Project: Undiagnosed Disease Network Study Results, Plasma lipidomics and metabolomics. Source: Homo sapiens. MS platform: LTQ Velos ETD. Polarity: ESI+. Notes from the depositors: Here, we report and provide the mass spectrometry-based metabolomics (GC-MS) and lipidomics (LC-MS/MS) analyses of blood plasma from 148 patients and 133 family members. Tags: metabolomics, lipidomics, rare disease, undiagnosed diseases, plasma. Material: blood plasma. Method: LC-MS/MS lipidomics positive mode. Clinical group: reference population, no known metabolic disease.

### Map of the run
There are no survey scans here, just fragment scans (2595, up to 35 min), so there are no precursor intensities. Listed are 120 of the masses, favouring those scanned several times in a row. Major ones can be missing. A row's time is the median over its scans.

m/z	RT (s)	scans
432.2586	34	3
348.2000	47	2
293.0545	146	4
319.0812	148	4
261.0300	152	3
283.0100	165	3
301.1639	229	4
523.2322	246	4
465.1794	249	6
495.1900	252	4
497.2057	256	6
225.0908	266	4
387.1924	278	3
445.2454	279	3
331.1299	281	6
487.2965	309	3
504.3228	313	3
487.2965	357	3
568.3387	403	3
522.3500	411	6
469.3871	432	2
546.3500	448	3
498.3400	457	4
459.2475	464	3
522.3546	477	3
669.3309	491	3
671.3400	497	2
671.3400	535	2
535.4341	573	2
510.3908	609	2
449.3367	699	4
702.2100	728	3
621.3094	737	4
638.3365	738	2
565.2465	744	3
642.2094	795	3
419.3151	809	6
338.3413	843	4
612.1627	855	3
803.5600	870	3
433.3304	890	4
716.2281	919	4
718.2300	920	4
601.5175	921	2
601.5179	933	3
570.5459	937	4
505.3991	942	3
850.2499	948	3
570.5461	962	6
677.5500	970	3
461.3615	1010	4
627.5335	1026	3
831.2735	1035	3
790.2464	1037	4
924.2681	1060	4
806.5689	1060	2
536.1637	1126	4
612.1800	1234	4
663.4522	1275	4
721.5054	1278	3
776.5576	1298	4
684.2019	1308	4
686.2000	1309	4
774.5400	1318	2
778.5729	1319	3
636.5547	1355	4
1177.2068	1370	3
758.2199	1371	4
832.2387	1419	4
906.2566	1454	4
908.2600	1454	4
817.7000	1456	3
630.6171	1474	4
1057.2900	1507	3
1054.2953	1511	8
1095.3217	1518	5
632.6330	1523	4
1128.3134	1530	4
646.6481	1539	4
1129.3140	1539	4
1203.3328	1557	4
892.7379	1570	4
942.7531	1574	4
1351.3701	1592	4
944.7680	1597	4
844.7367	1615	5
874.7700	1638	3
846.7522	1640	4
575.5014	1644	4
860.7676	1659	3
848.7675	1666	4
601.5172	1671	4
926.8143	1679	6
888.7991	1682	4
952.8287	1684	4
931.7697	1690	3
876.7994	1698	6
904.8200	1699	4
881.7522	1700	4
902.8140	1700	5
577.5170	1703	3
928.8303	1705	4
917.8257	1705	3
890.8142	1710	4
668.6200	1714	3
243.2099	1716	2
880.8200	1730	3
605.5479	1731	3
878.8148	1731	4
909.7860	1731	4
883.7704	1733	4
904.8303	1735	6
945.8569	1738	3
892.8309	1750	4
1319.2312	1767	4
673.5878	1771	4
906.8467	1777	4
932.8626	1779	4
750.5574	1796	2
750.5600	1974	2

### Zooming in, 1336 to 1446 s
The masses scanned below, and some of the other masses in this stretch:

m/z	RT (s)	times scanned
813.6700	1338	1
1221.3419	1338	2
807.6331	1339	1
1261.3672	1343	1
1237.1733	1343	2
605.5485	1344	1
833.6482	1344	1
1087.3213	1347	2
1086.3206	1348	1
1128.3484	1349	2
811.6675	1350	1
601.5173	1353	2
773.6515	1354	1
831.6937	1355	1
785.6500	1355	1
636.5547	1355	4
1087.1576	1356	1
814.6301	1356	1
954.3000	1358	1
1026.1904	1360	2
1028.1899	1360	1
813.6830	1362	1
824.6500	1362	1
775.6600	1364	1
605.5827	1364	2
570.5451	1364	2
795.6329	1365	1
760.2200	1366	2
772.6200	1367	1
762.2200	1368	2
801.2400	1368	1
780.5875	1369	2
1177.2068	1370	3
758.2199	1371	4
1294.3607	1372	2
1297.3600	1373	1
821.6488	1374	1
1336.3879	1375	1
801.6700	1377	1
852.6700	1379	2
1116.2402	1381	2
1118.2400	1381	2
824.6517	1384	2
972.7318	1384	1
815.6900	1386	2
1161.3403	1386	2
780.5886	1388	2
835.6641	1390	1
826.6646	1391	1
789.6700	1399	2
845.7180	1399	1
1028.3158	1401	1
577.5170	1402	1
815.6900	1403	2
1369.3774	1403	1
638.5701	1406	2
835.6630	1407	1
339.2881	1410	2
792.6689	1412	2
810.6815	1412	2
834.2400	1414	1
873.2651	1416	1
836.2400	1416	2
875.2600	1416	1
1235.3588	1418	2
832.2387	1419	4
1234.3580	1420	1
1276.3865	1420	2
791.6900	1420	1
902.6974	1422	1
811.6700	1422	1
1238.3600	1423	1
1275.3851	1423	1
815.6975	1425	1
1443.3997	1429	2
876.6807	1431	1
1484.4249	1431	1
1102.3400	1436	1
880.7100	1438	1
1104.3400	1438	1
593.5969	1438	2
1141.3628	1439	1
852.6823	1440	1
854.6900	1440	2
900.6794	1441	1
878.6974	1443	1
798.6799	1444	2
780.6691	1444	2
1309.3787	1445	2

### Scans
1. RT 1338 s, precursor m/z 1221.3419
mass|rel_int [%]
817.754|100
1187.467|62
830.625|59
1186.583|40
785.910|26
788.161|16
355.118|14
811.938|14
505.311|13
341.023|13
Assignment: Best ion formula, uncertain: C62H61O26+. Much of the strong signal is not assigned to this ion.

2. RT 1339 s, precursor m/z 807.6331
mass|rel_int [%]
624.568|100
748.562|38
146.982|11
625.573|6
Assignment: A weak lead: SM 40:2;O2, C45H89N2O6P, [M+Na]+. Confidence 0.51.
Peaks:
- 748.562 = C42H80NNaO6P+ loss of C3H9N
- 146.982 = C2H5NaO4P+

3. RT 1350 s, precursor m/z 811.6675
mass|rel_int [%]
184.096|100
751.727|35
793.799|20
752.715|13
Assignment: Best ion formula, uncertain: C47H92N2O6P+. This scan alone may not settle the call.

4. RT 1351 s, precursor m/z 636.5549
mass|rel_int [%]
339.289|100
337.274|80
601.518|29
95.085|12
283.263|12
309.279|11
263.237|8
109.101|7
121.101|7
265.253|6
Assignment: Lipid: DG 18:1_18:2 (C39H70O5, [M+NH4]+). Chain lengths come from the fragments; sn-positions and double-bond positions are open.
Peaks:
- 601.518 = C39H69O4+ loss of H2O + NH3
- 339.289 = C21H39O3+
- 337.274 = C21H37O3+
- 309.279 = C20H37O2+
- 283.263 = C18H35O2+
- 265.253 = C18H33O+
- 263.237 = C18H31O+
- 121.101 = C9H13+
- 109.101 = C8H13+
- 95.085 = C7H11+

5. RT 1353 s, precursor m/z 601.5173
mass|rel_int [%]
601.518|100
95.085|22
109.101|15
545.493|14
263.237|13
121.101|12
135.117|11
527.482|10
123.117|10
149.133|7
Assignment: Elutes with scan 4, and together they fit one molecule, C39H70O5, as [M+NH4]+ there and [M+H-H2O]+ here. So this ion is probably C39H69O4+.
Peaks:
- 601.518 = precursor
- 545.493 = C36H65O3+ loss of C3H4O
- 527.482 = C36H63O2+ loss of C3H6O2
- 263.237 = C18H31O+
- 149.133 = C11H17+
- 135.117 = C10H15+
- 123.117 = C9H15+
- 121.101 = C9H13+
- 109.101 = C8H13+
- 95.085 = C7H11+

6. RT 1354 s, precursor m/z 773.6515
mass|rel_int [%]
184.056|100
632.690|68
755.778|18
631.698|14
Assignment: Best ion formula, uncertain: C44H90N2O6P+. This scan alone may not settle the call. Much of the strong signal is not assigned to this ion.

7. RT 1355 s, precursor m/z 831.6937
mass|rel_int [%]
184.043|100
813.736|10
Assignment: Best ion formula, uncertain: C47H96N2O7P+. Another ion of the same compound would help confirm this. Confidence 0.72.

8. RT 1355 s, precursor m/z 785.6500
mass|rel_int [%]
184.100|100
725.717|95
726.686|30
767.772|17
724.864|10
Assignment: Best ion formula, uncertain: C45H90N2O6P+.

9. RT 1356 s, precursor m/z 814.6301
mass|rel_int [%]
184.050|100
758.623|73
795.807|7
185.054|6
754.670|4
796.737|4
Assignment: Best ion formula, uncertain: C46H89NO8P+. Confidence 0.86. Class: Glycerophospholipids. This scan alone may not settle the call.

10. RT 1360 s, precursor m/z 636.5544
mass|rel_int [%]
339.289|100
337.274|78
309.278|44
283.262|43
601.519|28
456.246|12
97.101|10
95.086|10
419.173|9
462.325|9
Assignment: Fragments are those of a diacylglycerol. Mass fits DG 18:1_18:2, C39H70O5, as [M+NH4]+.
Peaks:
- 601.519 = C39H69O4+ loss of H2O + NH3
- 339.289 = C21H39O3+
- 337.274 = C21H37O3+
- 309.278 = C20H37O2+
- 283.262 = C18H35O2+
- 97.101 = C7H13+
- 95.086 = C7H11+

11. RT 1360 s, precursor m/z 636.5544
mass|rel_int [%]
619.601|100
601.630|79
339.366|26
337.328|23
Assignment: Best ion formula, uncertain: C39H74NO5+. This scan alone may not settle the call. Much of the strong signal is not assigned to this ion.

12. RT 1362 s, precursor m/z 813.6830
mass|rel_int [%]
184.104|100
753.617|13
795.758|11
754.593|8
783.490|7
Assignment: Best ion formula, uncertain: C47H94N2O6P+. This scan alone may not settle the call. Much of the strong signal is not assigned to this ion.

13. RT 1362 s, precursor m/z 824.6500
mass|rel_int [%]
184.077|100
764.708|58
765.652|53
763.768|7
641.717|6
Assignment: Best ion formula, uncertain: C48H91NO7P+. This scan alone may not settle the call.

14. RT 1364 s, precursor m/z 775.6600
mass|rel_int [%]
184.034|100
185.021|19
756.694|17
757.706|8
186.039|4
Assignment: Best ion formula, uncertain: C44H90N2O6P+. The selected precursor is its M+2 isotope peak.

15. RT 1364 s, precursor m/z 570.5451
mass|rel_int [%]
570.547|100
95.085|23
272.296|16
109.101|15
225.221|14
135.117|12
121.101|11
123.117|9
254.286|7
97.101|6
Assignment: Best ion formula, uncertain: C35H72NO4+. This scan alone may not settle the call. Confidence 0.77.
Peaks:
- 570.547 = precursor
- 225.221 = C15H29O+
- 135.117 = C10H15+
- 123.117 = C9H15+
- 121.101 = C9H13+
- 109.101 = C8H13+
- 97.101 = C7H13+
- 95.085 = C7H11+

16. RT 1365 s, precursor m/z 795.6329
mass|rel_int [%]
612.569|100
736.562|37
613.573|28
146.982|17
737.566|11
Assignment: Ion C44H89N2NaO6P+, likely [M+Na]+ of C44H89N2O6P; structure open. Confidence 0.78.
Peaks:
- 736.562 = C41H80NNaO6P+ loss of C3H9N
- 146.982 = C2H5NaO4P+

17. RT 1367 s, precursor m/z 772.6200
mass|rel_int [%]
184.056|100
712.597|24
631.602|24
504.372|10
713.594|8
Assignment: Best ion formula, uncertain: C44H87NO7P+. This scan alone may not settle the call.

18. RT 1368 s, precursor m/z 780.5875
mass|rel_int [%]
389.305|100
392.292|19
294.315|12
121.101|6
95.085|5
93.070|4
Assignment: The ion is C45H83NO7P+. Confidence 1.00. Class: Glycerophospholipids.
Peaks:
- 392.292 = C20H43NO4P+
- 389.305 = C25H41O3+
- 294.315 = C20H40N+
- 121.101 = C9H13+
- 95.085 = C7H11+
- 93.070 = C7H9+

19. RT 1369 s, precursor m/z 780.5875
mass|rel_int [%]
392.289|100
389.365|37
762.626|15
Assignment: The ion is C45H83NO7P+. This scan alone may not settle the call.

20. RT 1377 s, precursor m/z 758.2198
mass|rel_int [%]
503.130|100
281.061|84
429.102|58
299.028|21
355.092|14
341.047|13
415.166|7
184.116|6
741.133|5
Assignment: Likely siloxane background ion. This scan alone may not settle the call. Confidence 0.93.

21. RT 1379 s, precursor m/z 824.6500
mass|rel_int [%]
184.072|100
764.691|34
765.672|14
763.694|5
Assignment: [M+H]+ of PC O-40:4, C48H90NO7P (rule-based lipid annotation).

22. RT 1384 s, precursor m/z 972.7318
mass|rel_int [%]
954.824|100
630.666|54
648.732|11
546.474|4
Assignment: Best ion formula, uncertain: C54H102NO13+. This scan alone may not settle the call.

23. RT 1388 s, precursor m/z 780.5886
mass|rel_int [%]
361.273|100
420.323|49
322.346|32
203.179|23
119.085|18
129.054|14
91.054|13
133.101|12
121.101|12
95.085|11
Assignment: The ion is C45H83NO7P+. Confidence 1.00.
Peaks:
- 420.323 = C22H47NO4P+
- 361.273 = C23H37O3+
- 322.346 = C22H44N+
- 203.179 = C15H23+
- 133.101 = C10H13+
- 129.054 = C6H9O3+
- 121.101 = C9H13+
- 119.085 = C9H11+
- 95.085 = C7H11+
- 91.054 = C7H7+

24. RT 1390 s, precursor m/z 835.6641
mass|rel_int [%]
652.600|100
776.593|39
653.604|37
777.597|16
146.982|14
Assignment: Ion C47H93N2NaO6P+, likely [M+Na]+ of C47H93N2O6P; structure open. Confidence 0.94.
Peaks:
- 776.593 = C44H84NNaO6P+ loss of C3H9N
- 146.982 = C2H5NaO4P+

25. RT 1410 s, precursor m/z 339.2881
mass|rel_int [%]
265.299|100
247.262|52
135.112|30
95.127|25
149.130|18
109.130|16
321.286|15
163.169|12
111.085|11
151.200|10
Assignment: The ion is C21H39O3+. This scan alone may not settle the call.

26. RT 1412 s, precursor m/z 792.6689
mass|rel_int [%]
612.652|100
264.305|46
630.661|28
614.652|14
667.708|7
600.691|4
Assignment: The ion is C48H90NO7+. This scan alone may not settle the call.

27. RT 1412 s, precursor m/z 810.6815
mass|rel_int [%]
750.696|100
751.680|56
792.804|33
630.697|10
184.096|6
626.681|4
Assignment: Ion C48H92NO8+, likely [M+H]+ of C48H91NO8; structure open. This scan alone may not settle the call. Confidence 0.82.
Peaks:
- 751.680 = C47H91O6+ loss of CHNO2
- 184.096 = C9H14NO3+

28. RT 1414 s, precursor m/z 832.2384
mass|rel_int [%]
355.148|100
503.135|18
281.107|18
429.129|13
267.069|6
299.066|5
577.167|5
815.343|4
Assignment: Likely siloxane background ion. This scan alone may not settle the call. Confidence 0.93.

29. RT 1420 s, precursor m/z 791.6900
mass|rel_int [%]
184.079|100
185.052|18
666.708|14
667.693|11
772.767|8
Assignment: Best ion formula, uncertain: C45H94N2O6P+. The selected precursor is its M+2 isotope peak.

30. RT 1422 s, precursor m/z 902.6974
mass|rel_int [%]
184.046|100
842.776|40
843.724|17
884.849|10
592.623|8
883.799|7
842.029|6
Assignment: Best ion formula, uncertain: C54H97NO7P+. This scan alone may not settle the call.

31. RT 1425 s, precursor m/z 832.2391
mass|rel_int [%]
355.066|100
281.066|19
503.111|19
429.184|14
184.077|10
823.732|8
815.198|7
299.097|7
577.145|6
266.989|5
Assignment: Likely siloxane background ion. This scan alone may not settle the call. Confidence 0.93.

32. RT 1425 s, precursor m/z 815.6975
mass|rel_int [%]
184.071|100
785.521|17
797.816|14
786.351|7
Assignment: The ion is C47H96N2O6P+.

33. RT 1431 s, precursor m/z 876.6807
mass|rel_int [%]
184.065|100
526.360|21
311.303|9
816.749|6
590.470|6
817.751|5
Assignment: Best ion formula, uncertain: C52H95NO7P+. This scan alone may not settle the call. Confidence 0.79.
Peaks:
- 590.470 = C36H65NO3P+

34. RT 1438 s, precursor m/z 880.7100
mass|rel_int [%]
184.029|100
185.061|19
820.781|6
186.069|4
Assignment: Best ion formula, uncertain: C52H99NO7P+. This scan alone may not settle the call.

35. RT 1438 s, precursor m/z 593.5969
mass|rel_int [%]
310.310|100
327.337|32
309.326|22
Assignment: Likely CCCCCCCCCCCCCCCCCC(=O)NCCNC(=O)CCCCCCCCCCCCCCCCC or a close isomer (C38H76N2O2, [M+H]+). Confidence 0.75.
Peaks:
- 327.337 = C20H43N2O+
- 310.310 = C20H40NO+
- 309.326 = C20H41N2+

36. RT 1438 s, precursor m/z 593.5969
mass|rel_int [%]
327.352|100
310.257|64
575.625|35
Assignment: Best ion formula, uncertain: C38H77N2O2+. This scan alone may not settle the call.

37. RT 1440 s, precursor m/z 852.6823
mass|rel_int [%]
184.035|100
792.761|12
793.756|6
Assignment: Best ion formula, uncertain: C50H95NO7P+.

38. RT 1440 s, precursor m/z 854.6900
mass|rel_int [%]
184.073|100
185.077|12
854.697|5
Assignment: A weak lead: PC O-42:4, C50H94NO7P, [M+H]+. The selected precursor is its M+2 isotope peak. Confidence 0.60.

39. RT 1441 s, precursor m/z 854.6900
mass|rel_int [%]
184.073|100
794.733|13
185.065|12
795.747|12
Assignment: A weak lead: PC O-42:4, C50H94NO7P, [M+H]+. The selected precursor is its M+2 isotope peak. Confidence 0.66.

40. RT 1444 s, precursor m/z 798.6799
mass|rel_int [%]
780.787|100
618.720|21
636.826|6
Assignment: The ion is C47H92NO8+. This scan alone may not settle the call. Much of the strong signal is not assigned to this ion.

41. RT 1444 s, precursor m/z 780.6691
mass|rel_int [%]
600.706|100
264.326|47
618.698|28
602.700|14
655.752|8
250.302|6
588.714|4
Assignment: The ion is C47H90NO7+. This scan alone may not settle the call. Much of the strong signal is not assigned to this ion.

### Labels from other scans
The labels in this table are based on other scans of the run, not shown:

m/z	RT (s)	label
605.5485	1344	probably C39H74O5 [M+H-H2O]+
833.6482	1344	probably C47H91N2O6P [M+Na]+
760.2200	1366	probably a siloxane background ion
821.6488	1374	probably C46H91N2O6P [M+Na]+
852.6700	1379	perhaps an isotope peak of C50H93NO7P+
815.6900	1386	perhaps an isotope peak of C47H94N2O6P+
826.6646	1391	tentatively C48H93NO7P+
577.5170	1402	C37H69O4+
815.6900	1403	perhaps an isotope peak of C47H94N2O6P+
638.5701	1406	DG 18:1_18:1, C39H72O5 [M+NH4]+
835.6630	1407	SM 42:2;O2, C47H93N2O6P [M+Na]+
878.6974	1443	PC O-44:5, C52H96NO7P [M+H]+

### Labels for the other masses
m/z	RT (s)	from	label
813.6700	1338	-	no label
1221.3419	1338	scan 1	tentatively C62H61O26+ (the spectrum may be mixed)
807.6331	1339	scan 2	tentatively SM 40:2;O2, C45H89N2O6P [M+Na]+
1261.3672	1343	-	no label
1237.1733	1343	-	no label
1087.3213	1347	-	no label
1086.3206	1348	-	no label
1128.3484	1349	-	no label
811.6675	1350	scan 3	tentatively C47H92N2O6P+
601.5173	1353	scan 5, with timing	probably [M+H-H2O]+ of the molecule that gives 636.5547 (DG 18:1_18:2)
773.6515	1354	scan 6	tentatively C44H90N2O6P+ (the spectrum may be mixed)
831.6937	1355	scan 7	tentatively C47H96N2O7P+
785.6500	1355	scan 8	tentatively C45H90N2O6P+
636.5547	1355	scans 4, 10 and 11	DG 18:1_18:2, C39H70O5 [M+NH4]+
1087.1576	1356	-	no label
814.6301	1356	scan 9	tentatively C46H89NO8P+
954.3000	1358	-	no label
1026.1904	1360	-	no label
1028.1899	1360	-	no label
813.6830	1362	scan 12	tentatively C47H94N2O6P+ (the spectrum may be mixed)
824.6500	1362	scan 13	tentatively C48H91NO7P+
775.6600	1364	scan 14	perhaps an isotope peak of C44H90N2O6P+
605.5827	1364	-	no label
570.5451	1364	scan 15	tentatively C35H72NO4+
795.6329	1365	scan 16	probably C44H89N2O6P [M+Na]+
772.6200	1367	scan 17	tentatively C44H87NO7P+
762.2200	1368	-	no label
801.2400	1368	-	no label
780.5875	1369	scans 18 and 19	C45H83NO7P+
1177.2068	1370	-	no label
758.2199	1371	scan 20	probably a siloxane background ion
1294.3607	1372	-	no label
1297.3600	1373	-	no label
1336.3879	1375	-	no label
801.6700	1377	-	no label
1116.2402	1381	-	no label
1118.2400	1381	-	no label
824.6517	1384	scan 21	PC O-40:4, C48H90NO7P [M+H]+
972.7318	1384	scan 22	tentatively C54H102NO13+
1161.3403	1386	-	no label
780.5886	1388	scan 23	C45H83NO7P+
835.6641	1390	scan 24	probably C47H93N2O6P [M+Na]+
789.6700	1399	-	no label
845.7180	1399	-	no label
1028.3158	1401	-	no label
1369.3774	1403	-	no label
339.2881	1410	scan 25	probably C21H39O3+
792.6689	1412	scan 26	probably C48H90NO7+
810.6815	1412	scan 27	probably C48H91NO8 [M+H]+
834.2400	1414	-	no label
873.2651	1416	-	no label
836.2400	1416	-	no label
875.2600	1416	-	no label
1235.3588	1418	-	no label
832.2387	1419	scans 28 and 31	probably a siloxane background ion
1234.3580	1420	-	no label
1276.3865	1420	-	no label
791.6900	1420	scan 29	perhaps an isotope peak of C45H94N2O6P+
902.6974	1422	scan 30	tentatively C54H97NO7P+
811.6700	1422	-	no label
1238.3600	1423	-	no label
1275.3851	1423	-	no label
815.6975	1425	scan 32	probably C47H96N2O6P+
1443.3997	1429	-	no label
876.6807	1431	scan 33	tentatively C52H95NO7P+
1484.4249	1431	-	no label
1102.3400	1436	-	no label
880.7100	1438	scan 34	tentatively C52H99NO7P+
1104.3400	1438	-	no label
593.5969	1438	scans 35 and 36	likely CCCCCCCCCCCCCCCCCC(=O)NCCNC(=O)CCCCCCCCCCCCCCCCC or an isomer, C38H76N2O2 [M+H]+, usually a lab contaminant
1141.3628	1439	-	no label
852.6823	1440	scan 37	tentatively C50H95NO7P+
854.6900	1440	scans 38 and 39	perhaps an isotope peak of C50H95NO7P+
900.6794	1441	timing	probably [M+Na]+ of the molecule that gives 878.6974 (PC O-44:5)
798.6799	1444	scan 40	probably C47H92NO8+ (the spectrum may be mixed)
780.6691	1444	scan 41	probably C47H90NO7+ (the spectrum may be mixed)
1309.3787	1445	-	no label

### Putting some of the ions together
- At 1355 s, 2 masses probably come from one molecule, DG 18:1_18:2 (C39H70O5): 636.5547 [M+NH4]+ and 601.5173 [M+H-H2O]+.
- At 1443 s, 2 masses probably come from one molecule, PC O-44:5 (C52H96NO7P): 878.6974 [M+H]+ and 900.6794 [M+Na]+.